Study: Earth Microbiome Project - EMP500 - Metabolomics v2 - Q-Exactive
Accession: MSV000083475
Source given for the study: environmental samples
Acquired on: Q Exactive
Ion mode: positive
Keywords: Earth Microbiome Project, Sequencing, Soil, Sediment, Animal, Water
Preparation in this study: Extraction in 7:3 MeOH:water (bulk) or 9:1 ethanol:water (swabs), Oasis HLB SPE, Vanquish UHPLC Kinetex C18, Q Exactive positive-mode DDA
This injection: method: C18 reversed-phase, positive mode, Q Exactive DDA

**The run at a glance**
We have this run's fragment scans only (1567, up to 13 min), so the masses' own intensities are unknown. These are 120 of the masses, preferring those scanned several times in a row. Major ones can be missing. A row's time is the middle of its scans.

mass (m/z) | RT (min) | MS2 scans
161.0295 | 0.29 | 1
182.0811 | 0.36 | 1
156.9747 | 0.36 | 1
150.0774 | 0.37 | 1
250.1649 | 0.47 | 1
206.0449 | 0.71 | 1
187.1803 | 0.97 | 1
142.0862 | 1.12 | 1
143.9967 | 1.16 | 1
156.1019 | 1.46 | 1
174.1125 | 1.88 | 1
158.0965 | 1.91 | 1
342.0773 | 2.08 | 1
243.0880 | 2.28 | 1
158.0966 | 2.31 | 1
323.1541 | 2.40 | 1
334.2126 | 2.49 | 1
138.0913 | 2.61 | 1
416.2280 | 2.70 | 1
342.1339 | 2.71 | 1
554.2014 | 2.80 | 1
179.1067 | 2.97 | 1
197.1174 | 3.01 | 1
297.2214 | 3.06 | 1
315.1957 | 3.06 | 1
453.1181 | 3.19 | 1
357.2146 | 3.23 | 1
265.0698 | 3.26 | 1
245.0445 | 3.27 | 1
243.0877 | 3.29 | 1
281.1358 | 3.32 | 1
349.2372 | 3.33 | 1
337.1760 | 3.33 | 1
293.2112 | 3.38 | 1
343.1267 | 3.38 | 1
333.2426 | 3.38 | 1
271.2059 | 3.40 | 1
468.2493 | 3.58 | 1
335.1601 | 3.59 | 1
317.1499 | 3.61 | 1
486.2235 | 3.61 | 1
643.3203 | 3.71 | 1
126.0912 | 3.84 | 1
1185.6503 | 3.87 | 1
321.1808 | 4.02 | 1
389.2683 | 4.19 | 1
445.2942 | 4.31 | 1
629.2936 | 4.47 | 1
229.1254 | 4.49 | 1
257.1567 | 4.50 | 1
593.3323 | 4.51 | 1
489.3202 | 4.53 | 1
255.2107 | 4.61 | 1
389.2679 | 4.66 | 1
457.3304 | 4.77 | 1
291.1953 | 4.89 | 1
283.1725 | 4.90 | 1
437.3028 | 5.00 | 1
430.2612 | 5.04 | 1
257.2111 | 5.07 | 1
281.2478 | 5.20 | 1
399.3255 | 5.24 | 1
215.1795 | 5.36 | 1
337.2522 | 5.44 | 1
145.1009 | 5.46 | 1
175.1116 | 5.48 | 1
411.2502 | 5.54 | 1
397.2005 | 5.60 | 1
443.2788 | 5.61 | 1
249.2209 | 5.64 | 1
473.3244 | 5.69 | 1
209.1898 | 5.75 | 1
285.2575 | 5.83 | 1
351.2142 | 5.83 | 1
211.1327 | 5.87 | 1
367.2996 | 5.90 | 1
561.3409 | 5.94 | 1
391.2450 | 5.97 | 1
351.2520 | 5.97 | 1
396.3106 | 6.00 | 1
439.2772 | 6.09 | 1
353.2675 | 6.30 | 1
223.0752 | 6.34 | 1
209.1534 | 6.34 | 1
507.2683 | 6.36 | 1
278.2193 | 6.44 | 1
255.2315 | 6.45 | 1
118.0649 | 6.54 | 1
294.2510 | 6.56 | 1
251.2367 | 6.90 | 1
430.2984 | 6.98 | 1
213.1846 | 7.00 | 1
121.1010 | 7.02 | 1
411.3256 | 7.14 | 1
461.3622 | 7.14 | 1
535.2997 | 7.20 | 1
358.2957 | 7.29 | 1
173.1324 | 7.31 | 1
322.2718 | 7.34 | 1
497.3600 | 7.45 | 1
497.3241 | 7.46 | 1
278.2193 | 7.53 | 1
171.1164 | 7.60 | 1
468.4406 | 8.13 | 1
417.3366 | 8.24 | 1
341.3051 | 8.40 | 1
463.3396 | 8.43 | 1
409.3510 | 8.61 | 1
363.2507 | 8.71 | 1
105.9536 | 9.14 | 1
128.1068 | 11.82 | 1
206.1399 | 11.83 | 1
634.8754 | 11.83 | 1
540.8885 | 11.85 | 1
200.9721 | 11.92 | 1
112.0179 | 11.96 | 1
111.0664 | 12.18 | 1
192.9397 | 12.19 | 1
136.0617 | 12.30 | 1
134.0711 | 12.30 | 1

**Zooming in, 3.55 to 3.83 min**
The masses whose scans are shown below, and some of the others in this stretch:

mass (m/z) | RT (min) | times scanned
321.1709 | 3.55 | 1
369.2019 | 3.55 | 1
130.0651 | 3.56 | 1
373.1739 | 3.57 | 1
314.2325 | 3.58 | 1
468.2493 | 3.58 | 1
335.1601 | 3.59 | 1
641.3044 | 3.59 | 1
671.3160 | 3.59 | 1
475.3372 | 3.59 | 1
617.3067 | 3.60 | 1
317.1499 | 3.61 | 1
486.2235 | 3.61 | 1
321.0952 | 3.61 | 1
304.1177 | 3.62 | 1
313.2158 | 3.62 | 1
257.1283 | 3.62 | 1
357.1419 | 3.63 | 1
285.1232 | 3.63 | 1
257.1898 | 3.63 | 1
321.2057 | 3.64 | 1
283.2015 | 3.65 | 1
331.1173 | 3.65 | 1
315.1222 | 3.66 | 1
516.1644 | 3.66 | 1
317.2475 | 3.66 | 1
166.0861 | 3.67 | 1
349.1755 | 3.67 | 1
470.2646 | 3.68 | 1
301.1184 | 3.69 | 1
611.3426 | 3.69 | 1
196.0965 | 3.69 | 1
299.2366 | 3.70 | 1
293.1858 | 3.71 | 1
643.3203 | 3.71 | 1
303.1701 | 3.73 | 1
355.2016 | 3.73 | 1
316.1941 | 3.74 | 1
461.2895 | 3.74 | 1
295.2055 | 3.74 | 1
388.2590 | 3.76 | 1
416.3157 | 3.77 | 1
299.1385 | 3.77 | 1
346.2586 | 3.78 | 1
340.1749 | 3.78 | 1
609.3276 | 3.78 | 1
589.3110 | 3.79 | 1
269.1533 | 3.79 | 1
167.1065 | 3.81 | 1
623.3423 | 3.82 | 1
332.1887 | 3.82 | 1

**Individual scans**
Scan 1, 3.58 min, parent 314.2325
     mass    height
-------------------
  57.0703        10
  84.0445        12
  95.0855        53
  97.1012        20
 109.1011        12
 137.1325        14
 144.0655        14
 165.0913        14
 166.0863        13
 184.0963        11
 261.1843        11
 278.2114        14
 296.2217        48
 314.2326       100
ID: Ion formula C17H32NO4+; adduct and structure open. Confidence 0.96.
Assigned peaks: 57.0703: C4H9+ | 84.0445: C4H6NO+ | 95.0855: C7H11+ | 97.1012: C7H13+ | 109.1011: C8H13+ | 137.1325: C10H17+ | 144.0655: C6H10NO3+ | 165.0913: C10H13O2+ | 166.0863: C9H12NO2+ | 184.0963: C9H14NO3+ | 261.1843: C17H25O2+ | 278.2114: C17H28NO2+ | 296.2217: C17H30NO3+ | 314.2326: C17H32NO4+ precursor

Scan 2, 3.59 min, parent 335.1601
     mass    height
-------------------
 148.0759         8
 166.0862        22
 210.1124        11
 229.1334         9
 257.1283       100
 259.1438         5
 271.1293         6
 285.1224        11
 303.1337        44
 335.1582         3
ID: C17H23N2O5+; most likely C17H22N2O5 as [M+H]+. No structure assigned. Confidence 0.94.
Assigned peaks: 148.0759: C9H10NO+ | 166.0862: C9H12NO2+ | 210.1124: C11H16NO3+ | 229.1334: C14H17N2O+ | 257.1283: C15H17N2O2+ | 259.1438: C15H19N2O2+ | 271.1293: C12H19N2O5+ | 285.1224: C16H17N2O3+ | 303.1337: C16H19N2O4+ | 335.1582: C17H23N2O5+ precursor

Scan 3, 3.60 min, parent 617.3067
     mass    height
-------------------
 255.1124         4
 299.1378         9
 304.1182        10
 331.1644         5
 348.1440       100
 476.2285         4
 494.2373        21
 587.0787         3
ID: Tentative composition C30H50O11P+. This ion alone may not settle the call.

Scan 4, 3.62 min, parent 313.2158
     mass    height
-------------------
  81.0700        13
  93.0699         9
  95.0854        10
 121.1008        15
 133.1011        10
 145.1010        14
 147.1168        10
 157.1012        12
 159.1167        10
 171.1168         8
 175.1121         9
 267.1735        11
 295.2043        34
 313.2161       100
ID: Ion formula C21H29O2+; adduct and structure open. Confidence 1.00.
Assigned peaks: 81.0700: C6H9+ | 93.0699: C7H9+ | 95.0854: C7H11+ | 133.1011: C10H13+ | 145.1010: C11H13+ | 147.1168: C11H15+ | 157.1012: C12H13+ | 159.1167: C12H15+ | 171.1168: C13H15+ | 175.1121: C12H15O+ | 267.1735: C19H23O+ | 313.2161: C21H29O2+ precursor

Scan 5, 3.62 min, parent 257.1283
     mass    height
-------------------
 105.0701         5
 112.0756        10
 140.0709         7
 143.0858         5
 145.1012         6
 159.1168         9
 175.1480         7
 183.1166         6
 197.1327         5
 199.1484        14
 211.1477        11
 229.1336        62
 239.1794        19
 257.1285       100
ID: Tentative composition C15H17N2O2+. Confidence 0.80.
Assigned peaks: 105.0701: C8H9+ | 112.0756: C6H10NO+ | 140.0709: C7H10NO2+ | 143.0858: C11H11+ | 145.1012: C11H13+ | 159.1168: C12H15+ | 183.1166: C14H15+ | 229.1336: C14H17N2O+ | 257.1285: C15H17N2O2+ precursor

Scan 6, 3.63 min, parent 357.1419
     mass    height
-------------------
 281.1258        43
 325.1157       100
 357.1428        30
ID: Elutes with scan 2, and the two masses fit one molecule, C17H22N2O5, as [M+H]+ there and [M+Na]+ here. That would make the ion C17H22N2NaO5+.
Assigned peaks: 281.1258: C15H18N2NaO2+ | 325.1157: C16H18N2NaO4+ | 357.1428: C17H22N2NaO5+ precursor

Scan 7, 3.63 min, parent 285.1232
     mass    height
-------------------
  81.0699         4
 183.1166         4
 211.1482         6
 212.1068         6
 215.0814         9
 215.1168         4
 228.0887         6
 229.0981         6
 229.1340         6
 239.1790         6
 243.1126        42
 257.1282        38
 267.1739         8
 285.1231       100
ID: Tentative composition C16H17N2O3+. This spectrum alone may not be enough to confirm it. Confidence 0.74.
Assigned peaks: 81.0699: C6H9+ | 183.1166: C14H15+ | 212.1068: C14H14NO+ | 215.0814: C12H11N2O2+ | 215.1168: C13H15N2O+ | 228.0887: C13H12N2O2+• | 229.1340: C14H17N2O+ | 243.1126: C14H15N2O2+ | 257.1282: C15H17N2O2+ | 285.1231: C16H17N2O3+ precursor

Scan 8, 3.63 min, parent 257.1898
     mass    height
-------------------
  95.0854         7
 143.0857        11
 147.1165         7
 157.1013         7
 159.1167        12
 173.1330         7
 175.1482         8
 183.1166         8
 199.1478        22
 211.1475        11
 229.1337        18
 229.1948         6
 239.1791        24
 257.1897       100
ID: Ion formula C18H25O+; adduct and structure open. Confidence 1.00.
Assigned peaks: 95.0854: C7H11+ | 143.0857: C11H11+ | 147.1165: C11H15+ | 157.1013: C12H13+ | 159.1167: C12H15+ | 173.1330: C13H17+ | 175.1482: C13H19+ | 183.1166: C14H15+ | 199.1478: C15H19+ | 211.1475: C16H19+ | 229.1948: C17H25+ | 239.1791: C18H23+ | 257.1897: C18H25O+ precursor

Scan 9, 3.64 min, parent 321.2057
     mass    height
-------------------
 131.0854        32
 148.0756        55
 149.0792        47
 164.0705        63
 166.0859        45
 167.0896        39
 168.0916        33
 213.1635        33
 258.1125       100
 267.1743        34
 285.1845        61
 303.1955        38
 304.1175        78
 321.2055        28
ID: C19H29O4+; most likely C19H28O4 as [M+H]+. No structure assigned.

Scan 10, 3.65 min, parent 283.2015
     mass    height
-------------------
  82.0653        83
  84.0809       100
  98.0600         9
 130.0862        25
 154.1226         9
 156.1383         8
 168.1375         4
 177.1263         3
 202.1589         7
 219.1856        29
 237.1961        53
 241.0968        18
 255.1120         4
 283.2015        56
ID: Ion formula C15H27N2O3+; adduct and structure open. Confidence 0.96. Likely class: Carboxylic acids and derivatives.
Assigned peaks: 82.0653: C5H8N+ | 84.0809: C5H10N+ | 98.0600: C5H8NO+ | 130.0862: C6H12NO2+ | 154.1226: C9H16NO+ | 156.1383: C9H18NO+ | 202.1589: C14H20N+ | 219.1856: C14H23N2+ | 237.1961: C14H25N2O+ | 283.2015: C15H27N2O3+ precursor

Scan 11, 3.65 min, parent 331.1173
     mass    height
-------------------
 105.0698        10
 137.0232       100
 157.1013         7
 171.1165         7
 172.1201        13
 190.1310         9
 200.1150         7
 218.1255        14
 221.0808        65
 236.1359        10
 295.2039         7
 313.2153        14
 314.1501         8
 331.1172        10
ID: C18H19O6+; most likely C18H18O6 as [M+H]+. No structure assigned. Confidence 0.75.
Chance of each structure for C18H18O6 [M+H]+: 1,6-bis(2,4-dihydroxyphenyl)hexane-1,6-dione, O=C(CCCCC(=O)c1ccc(O)cc1O)c1ccc(O)cc1O (0.16) | COc1cc(C=CC(=O)c2ccc(O)cc2O)cc(OC)c1OC (0.06) | none of these (0.78)
Assigned peaks: 105.0698: C8H9+ | 137.0232: C7H5O3+ | 157.1013: C12H13+ | 171.1165: C13H15+ | 221.0808: C12H13O4+ | 331.1172: C18H19O6+ precursor

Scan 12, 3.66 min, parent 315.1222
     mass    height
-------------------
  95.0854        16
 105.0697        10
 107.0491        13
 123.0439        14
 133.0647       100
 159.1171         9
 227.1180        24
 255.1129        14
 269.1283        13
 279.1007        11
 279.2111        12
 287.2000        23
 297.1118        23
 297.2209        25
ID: Ion formula C18H19O5+; adduct and structure open. Confidence 1.00.
Assigned peaks: 95.0854: C7H11+ | 105.0697: C8H9+ | 107.0491: C7H7O+ | 123.0439: C7H7O2+ | 133.0647: C9H9O+ | 159.1171: C12H15+ | 279.1007: C18H15O3+ | 297.1118: C18H17O4+

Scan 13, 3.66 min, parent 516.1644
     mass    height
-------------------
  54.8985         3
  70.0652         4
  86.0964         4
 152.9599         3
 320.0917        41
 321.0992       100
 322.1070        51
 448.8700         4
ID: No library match. Candidate ion formulas, none certain: C29H26NO8+ 0.62. The first would be C29H25NO8 as [M+H]+. Under C29H26NO8+: peaks explained: 322.1070 C19H16NO4+, 320.0917 C19H14NO4+, 86.0964 C5H12N+.

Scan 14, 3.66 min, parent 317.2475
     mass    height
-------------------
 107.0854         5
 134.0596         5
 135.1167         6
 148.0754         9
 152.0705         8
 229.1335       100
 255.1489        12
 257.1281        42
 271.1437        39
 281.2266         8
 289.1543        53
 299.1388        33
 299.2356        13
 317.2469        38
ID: Ion formula C21H33O2+; adduct and structure open. This scan alone may not settle the call. Much of the strong signal is not assigned to this ion.

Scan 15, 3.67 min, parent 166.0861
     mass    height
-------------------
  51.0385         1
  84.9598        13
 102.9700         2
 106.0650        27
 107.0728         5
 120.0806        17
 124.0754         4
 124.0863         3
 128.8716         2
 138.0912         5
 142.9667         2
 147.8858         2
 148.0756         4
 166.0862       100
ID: Ion formula C9H12NO2+; adduct and structure open. May be an in-source fragment. Confidence 1.00.
Assigned peaks: 106.0650: C7H8N+ | 107.0728: C7H9N+• | 120.0806: C8H10N+ | 124.0754: C7H10NO+ | 138.0912: C8H12NO+ | 148.0756: C9H10NO+ | 166.0862: C9H12NO2+ precursor

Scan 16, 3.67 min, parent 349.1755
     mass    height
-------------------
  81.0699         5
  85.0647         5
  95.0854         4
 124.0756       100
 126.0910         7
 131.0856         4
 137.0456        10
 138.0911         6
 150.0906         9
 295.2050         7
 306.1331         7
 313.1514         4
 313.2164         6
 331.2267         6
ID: C18H25N2O5+; most likely C18H24N2O5 as [M+H]+. No structure assigned. Confidence 0.90.
Assigned peaks: 81.0699: C6H9+ | 85.0647: C5H9O+ | 95.0854: C7H11+ | 124.0756: C7H10NO+ | 126.0910: C7H12NO+ | 131.0856: C10H11+ | 138.0911: C8H12NO+ | 150.0906: C9H12NO+ | 306.1331: C16H20NO5+

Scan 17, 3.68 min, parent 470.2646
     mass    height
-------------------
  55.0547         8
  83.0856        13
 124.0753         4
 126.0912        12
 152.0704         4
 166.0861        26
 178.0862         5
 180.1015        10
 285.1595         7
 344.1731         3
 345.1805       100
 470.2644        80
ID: Ion formula C26H36N3O5+; adduct and structure open. May be an in-source fragment. Confidence 0.93.
Assigned peaks: 55.0547: C4H7+ | 83.0856: C6H11+ | 126.0912: C7H12NO+ | 152.0704: C8H10NO2+ | 166.0861: C9H12NO2+ | 178.0862: C10H12NO2+ | 180.1015: C10H14NO2+ | 285.1595: C17H21N2O2+ | 345.1805: C19H25N2O4+ | 470.2644: C26H36N3O5+ precursor

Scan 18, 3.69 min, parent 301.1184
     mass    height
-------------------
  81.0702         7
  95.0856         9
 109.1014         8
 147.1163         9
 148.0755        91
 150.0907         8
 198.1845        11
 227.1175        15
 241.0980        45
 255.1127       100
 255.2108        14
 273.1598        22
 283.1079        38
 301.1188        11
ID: Tentative composition C16H17N2O4+. Confidence 0.80.
Assigned peaks: 81.0702: C6H9+ | 95.0856: C7H11+ | 109.1014: C8H13+ | 148.0755: C9H10NO+ | 150.0907: C9H12NO+ | 227.1175: C14H15N2O+ | 241.0980: C14H13N2O2+ | 255.1127: C15H15N2O2+ | 283.1079: C16H15N2O3+ | 301.1188: C16H17N2O4+ precursor

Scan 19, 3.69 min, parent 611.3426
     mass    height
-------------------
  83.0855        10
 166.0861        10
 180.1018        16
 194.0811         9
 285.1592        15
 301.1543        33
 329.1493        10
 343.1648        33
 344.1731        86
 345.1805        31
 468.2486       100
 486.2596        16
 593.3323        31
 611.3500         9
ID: C33H47N4O7+; most likely C33H46N4O7 as [M+H]+. No structure assigned. Confidence 0.96. Likely class: Tetrapyrroles and derivatives.
Assigned peaks: 83.0855: C6H11+ | 166.0861: C9H12NO2+ | 180.1018: C10H14NO2+ | 194.0811: C10H12NO3+ | 285.1592: C17H21N2O2+ | 301.1543: C17H21N2O3+ | 329.1493: C18H21N2O4+ | 343.1648: C19H23N2O4+ | 344.1731: C19H24N2O4+• | 345.1805: C19H25N2O4+ | 468.2486: C26H34N3O5+ | 486.2596: C26H36N3O6+ | 593.3323: C33H45N4O6+ | 611.3500: C33H47N4O7+ precursor

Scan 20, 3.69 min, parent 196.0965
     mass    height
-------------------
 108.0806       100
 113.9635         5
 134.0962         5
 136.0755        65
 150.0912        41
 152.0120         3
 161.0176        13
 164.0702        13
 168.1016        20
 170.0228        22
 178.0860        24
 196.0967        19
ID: C10H14NO3+; most likely C10H13NO3 as [M+H]+. No structure assigned. Confidence 0.93.
Chance of each structure for C10H13NO3 [M+H]+: 3-(5-formyl-2,4-dimethyl-1H-pyrrol-3-yl)propanoic acid, Cc1[nH]c(C=O)c(C)c1CCC(=O)O (0.45) | 4-(2-formyl-4-methyl-1H-pyrrol-3-yl)butanoic acid, Cc1c[nH]c(C=O)c1CCCC(=O)O (0.05) | 3-(2-formyl-4,5-dimethyl-1H-pyrrol-3-yl)propanoic acid, Cc1[nH]c(C=O)c(CCC(=O)O)c1C (0.04) | 3-(4-ethyl-5-formyl-1H-pyrrol-3-yl)propanoic acid, CCc1c(CCC(=O)O)c[nH]c1C=O (0.04) | 3-(4-formyl-3,5-dimethyl-1H-pyrrol-2-yl)propanoic acid, Cc1[nH]c(CCC(=O)O)c(C)c1C=O (0.04) | none of these (0.38)
Assigned peaks: 108.0806: C7H10N+ | 134.0962: C9H12N+ | 136.0755: C8H10NO+ | 150.0912: C9H12NO+ | 164.0702: C9H10NO2+ | 168.1016: C9H14NO2+ | 178.0860: C10H12NO2+ | 196.0967: C10H14NO3+ precursor

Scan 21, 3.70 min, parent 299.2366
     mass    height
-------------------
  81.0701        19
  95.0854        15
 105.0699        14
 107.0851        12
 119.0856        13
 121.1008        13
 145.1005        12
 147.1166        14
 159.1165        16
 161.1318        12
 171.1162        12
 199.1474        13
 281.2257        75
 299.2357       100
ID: Ion formula C21H31O+; adduct and structure open. Confidence 1.00.
Chance of each structure for C21H32O2 [M+H-H2O]+: 5beta-pregnan-3,20-dione, CC(=O)C1CCC2C3CCC4CC(=O)CCC4(C)C3CCC12C (0.29) | C=C1CCC2C3CCC4CC(C)(O)CCC4(C=O)C3CCC12C (0.04) | none of these (0.67)
Assigned peaks: 81.0701: C6H9+ | 95.0854: C7H11+ | 105.0699: C8H9+ | 107.0851: C8H11+ | 119.0856: C9H11+ | 145.1005: C11H13+ | 147.1166: C11H15+ | 159.1165: C12H15+ | 161.1318: C12H17+ | 171.1162: C13H15+ | 199.1474: C15H19+ | 281.2257: C21H29+ | 299.2357: C21H31O+ precursor

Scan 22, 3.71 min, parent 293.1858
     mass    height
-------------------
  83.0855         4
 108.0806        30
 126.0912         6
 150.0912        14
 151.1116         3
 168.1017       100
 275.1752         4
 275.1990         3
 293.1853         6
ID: Ion formula C16H25N2O3+; adduct and structure open. Confidence 0.98.
Assigned peaks: 83.0855: C6H11+ | 108.0806: C7H10N+ | 126.0912: C7H12NO+ | 150.0912: C9H12NO+ | 168.1017: C9H14NO2+ | 275.1752: C16H23N2O2+ | 293.1853: C16H25N2O3+ precursor

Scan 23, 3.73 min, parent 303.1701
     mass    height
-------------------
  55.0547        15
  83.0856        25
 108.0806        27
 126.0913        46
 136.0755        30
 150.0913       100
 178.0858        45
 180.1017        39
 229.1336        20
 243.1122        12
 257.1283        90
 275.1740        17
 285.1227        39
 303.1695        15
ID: C17H23N2O3+; most likely C17H22N2O3 as [M+H]+. No structure assigned. This scan alone may not settle the call. Confidence 0.72.
Assigned peaks: 55.0547: C4H7+ | 83.0856: C6H11+ | 108.0806: C7H10N+ | 126.0913: C7H12NO+ | 136.0755: C8H10NO+ | 150.0913: C9H12NO+ | 178.0858: C10H12NO2+ | 180.1017: C10H14NO2+ | 229.1336: C14H17N2O+ | 243.1122: C14H15N2O2+ | 257.1283: C15H17N2O2+ | 303.1695: C17H23N2O3+ precursor

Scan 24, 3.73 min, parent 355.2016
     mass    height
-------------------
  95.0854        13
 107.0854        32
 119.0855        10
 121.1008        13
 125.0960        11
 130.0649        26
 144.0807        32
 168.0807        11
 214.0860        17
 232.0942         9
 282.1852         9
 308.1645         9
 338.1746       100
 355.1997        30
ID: Ion formula C21H27N2O3+; adduct and structure open. Confidence 0.97.
Assigned peaks: 95.0854: C7H11+ | 107.0854: C8H11+ | 119.0855: C9H11+ | 125.0960: C8H13O+ | 130.0649: C9H8N+ | 144.0807: C10H10N+ | 168.0807: C12H10N+ | 214.0860: C13H12NO2+ | 282.1852: C19H24NO+ | 308.1645: C20H22NO2+ | 338.1746: C21H24NO3+ | 355.1997: C21H27N2O3+ precursor

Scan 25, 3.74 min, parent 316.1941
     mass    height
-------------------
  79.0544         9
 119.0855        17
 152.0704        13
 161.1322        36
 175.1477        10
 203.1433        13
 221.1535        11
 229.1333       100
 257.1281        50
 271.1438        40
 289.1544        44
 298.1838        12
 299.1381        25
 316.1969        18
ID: Tentative composition C16H30NO3S+. This scan alone may not settle the call. Much of the strong signal is not assigned to this ion.

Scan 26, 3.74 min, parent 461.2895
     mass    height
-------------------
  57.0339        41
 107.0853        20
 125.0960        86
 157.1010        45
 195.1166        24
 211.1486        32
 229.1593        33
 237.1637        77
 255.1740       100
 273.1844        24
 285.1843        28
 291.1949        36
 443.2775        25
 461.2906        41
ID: Ion formula C27H41O6+; adduct and structure open. Confidence 0.96.
Assigned peaks: 57.0339: C3H5O+ | 107.0853: C8H11+ | 125.0960: C8H13O+ | 157.1010: C12H13+ | 195.1166: C15H15+ | 211.1486: C16H19+ | 229.1593: C16H21O+ | 237.1637: C18H21+ | 255.1740: C18H23O+ | 273.1844: C18H25O2+ | 285.1843: C19H25O2+ | 291.1949: C18H27O3+ | 461.2906: C27H41O6+ precursor

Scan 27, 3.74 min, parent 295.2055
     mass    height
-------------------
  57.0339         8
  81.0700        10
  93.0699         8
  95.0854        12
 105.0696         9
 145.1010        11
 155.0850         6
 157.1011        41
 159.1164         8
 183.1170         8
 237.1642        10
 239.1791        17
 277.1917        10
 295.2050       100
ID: Ion formula C21H27O+; adduct and structure open. Confidence 0.99.
Assigned peaks: 57.0339: C3H5O+ | 81.0700: C6H9+ | 93.0699: C7H9+ | 95.0854: C7H11+ | 105.0696: C8H9+ | 145.1010: C11H13+ | 155.0850: C12H11+ | 157.1011: C12H13+ | 159.1164: C12H15+ | 183.1170: C14H15+ | 237.1642: C18H21+ | 239.1791: C18H23+ | 295.2050: C21H27O+ precursor

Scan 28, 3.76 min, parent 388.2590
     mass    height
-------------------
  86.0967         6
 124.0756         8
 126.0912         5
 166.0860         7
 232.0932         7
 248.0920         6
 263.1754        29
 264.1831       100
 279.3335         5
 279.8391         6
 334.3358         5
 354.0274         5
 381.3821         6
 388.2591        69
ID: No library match. Candidate ion formulas, none certain: C22H34N3O3+ 0.51. The first would be C22H33N3O3 as [M+H]+. Under C22H34N3O3+: peaks explained: 263.1754 C15H23N2O2+, 166.0860 C9H12NO2+, 126.0912 C7H12NO+, 124.0756 C7H10NO+, 86.0967 C5H12N+.

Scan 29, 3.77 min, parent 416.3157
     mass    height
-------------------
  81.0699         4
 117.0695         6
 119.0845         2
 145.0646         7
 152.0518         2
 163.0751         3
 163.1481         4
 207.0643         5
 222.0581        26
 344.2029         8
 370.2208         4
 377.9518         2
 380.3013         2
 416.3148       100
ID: Tentative composition C26H42NO3+.

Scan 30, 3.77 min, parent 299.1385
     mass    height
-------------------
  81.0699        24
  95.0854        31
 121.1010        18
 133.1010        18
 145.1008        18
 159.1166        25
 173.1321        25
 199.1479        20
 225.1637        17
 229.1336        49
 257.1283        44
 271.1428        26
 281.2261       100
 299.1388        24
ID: Ion formula C17H19N2O3+; adduct and structure open. This ion alone may not settle the call. Confidence 0.94.
Assigned peaks: 81.0699: C6H9+ | 95.0854: C7H11+ | 133.1010: C10H13+ | 145.1008: C11H13+ | 159.1166: C12H15+ | 173.1321: C13H17+ | 199.1479: C15H19+ | 229.1336: C14H17N2O+ | 257.1283: C15H17N2O2+ | 299.1388: C17H19N2O3+ precursor

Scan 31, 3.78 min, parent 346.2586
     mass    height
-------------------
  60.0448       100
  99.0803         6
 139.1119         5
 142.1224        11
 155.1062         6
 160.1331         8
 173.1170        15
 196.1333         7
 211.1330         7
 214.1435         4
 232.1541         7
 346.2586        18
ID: Tentative composition C18H36NO5+. This scan alone may not settle the call. Confidence 0.83.
Assigned peaks: 60.0448: C2H6NO+ | 99.0803: C6H11O+ | 139.1119: C9H15O+ | 142.1224: C8H16NO+ | 155.1062: C9H15O2+ | 160.1331: C8H18NO2+ | 173.1170: C9H17O3+ | 214.1435: C11H20NO3+ | 232.1541: C11H22NO4+ | 346.2586: C18H36NO5+ precursor

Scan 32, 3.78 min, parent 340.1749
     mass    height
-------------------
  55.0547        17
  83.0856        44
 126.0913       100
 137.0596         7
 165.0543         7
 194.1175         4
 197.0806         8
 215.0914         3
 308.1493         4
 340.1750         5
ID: Tentative composition C17H26NO6+. Confidence 0.86.
Assigned peaks: 55.0547: C4H7+ | 83.0856: C6H11+ | 126.0913: C7H12NO+ | 137.0596: C8H9O2+ | 165.0543: C9H9O3+ | 194.1175: C11H16NO2+ | 197.0806: C10H13O4+ | 308.1493: C16H22NO5+ | 340.1750: C17H26NO6+ precursor

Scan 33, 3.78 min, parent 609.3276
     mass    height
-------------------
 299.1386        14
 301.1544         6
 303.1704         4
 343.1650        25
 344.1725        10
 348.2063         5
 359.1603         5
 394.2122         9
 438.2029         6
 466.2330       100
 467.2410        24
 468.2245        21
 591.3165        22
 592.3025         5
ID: C33H45N4O7+; most likely C33H44N4O7 as [M+H]+. No structure assigned. Confidence 0.96. Likely class: Tetrapyrroles and derivatives.
Assigned peaks: 299.1386: C17H19N2O3+ | 301.1544: C17H21N2O3+ | 343.1650: C19H23N2O4+ | 348.2063: C22H26N3O+ | 359.1603: C19H23N2O5+ | 394.2122: C23H28N3O3+ | 438.2029: C24H28N3O5+ | 466.2330: C26H32N3O5+ | 467.2410: C26H33N3O5+• | 468.2245: C26H32N2O6+• | 591.3165: C33H43N4O6+ | 592.3025: C33H42N3O7+

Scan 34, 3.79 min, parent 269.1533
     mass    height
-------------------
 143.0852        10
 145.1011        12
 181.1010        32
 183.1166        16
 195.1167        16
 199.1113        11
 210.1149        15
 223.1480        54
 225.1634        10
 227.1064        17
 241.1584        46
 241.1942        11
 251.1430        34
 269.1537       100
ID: Ion formula C18H21O2+; adduct and structure open. Confidence 1.00.
Assigned peaks: 143.0852: C11H11+ | 145.1011: C11H13+ | 181.1010: C14H13+ | 183.1166: C14H15+ | 195.1167: C15H15+ | 199.1113: C14H15O+ | 223.1480: C17H19+ | 225.1634: C17H21+ | 227.1064: C15H15O2+ | 241.1584: C17H21O+ | 251.1430: C18H19O+ | 269.1537: C18H21O2+ precursor

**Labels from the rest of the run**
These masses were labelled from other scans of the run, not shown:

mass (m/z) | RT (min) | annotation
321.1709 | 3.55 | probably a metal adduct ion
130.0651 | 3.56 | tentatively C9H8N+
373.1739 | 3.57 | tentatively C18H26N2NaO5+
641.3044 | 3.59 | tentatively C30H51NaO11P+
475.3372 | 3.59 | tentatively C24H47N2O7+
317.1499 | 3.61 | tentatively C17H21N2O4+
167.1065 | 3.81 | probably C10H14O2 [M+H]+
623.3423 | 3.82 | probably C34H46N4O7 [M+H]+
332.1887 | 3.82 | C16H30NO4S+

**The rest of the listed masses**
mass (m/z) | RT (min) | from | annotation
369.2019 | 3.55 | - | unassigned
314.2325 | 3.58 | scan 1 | C17H32NO4+
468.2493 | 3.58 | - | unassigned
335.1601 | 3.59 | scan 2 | probably C17H22N2O5 [M+H]+
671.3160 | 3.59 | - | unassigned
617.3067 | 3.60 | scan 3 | tentatively C30H50O11P+
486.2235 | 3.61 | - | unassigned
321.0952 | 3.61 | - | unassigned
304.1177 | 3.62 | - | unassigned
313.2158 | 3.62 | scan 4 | C21H29O2+
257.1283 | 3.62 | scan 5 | tentatively C15H17N2O2+
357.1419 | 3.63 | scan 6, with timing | probably [M+Na]+ of the molecule that gives 335.1601 (C17H22N2O5)
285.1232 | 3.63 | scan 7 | tentatively C16H17N2O3+
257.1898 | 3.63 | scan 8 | C18H25O+
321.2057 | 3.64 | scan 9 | probably C19H28O4 [M+H]+
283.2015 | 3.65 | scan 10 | C15H27N2O3+
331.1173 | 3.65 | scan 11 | probably C18H18O6 [M+H]+
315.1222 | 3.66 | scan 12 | C18H19O5+
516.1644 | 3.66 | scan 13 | unassigned
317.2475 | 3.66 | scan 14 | probably C21H33O2+ (the spectrum may be mixed)
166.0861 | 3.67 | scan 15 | C9H12NO2+
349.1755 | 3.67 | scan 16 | probably C18H24N2O5 [M+H]+
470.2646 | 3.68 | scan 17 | probably C26H36N3O5+
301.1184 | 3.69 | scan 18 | tentatively C16H17N2O4+
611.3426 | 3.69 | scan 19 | probably C33H46N4O7 [M+H]+
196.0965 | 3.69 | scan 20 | probably C10H13NO3 [M+H]+
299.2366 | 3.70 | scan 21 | C21H31O+
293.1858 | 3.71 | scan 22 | C16H25N2O3+
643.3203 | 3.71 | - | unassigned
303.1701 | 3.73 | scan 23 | probably C17H22N2O3 [M+H]+
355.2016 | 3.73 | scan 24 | C21H27N2O3+
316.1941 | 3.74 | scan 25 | tentatively C16H30NO3S+ (the spectrum may be mixed)
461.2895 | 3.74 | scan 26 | C27H41O6+
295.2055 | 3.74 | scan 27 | C21H27O+
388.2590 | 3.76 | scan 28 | unassigned
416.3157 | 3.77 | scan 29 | tentatively C26H42NO3+
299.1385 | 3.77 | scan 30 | probably C17H19N2O3+
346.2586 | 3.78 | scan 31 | tentatively C18H36NO5+
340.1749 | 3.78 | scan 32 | tentatively C17H26NO6+
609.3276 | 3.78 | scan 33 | probably C33H44N4O7 [M+H]+
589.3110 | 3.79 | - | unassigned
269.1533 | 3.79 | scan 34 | C18H21O2+

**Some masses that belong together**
- At 3.59 min, 2 masses probably come from one molecule, C17H22N2O5: 335.1601 [M+H]+ and 357.1419 [M+Na]+.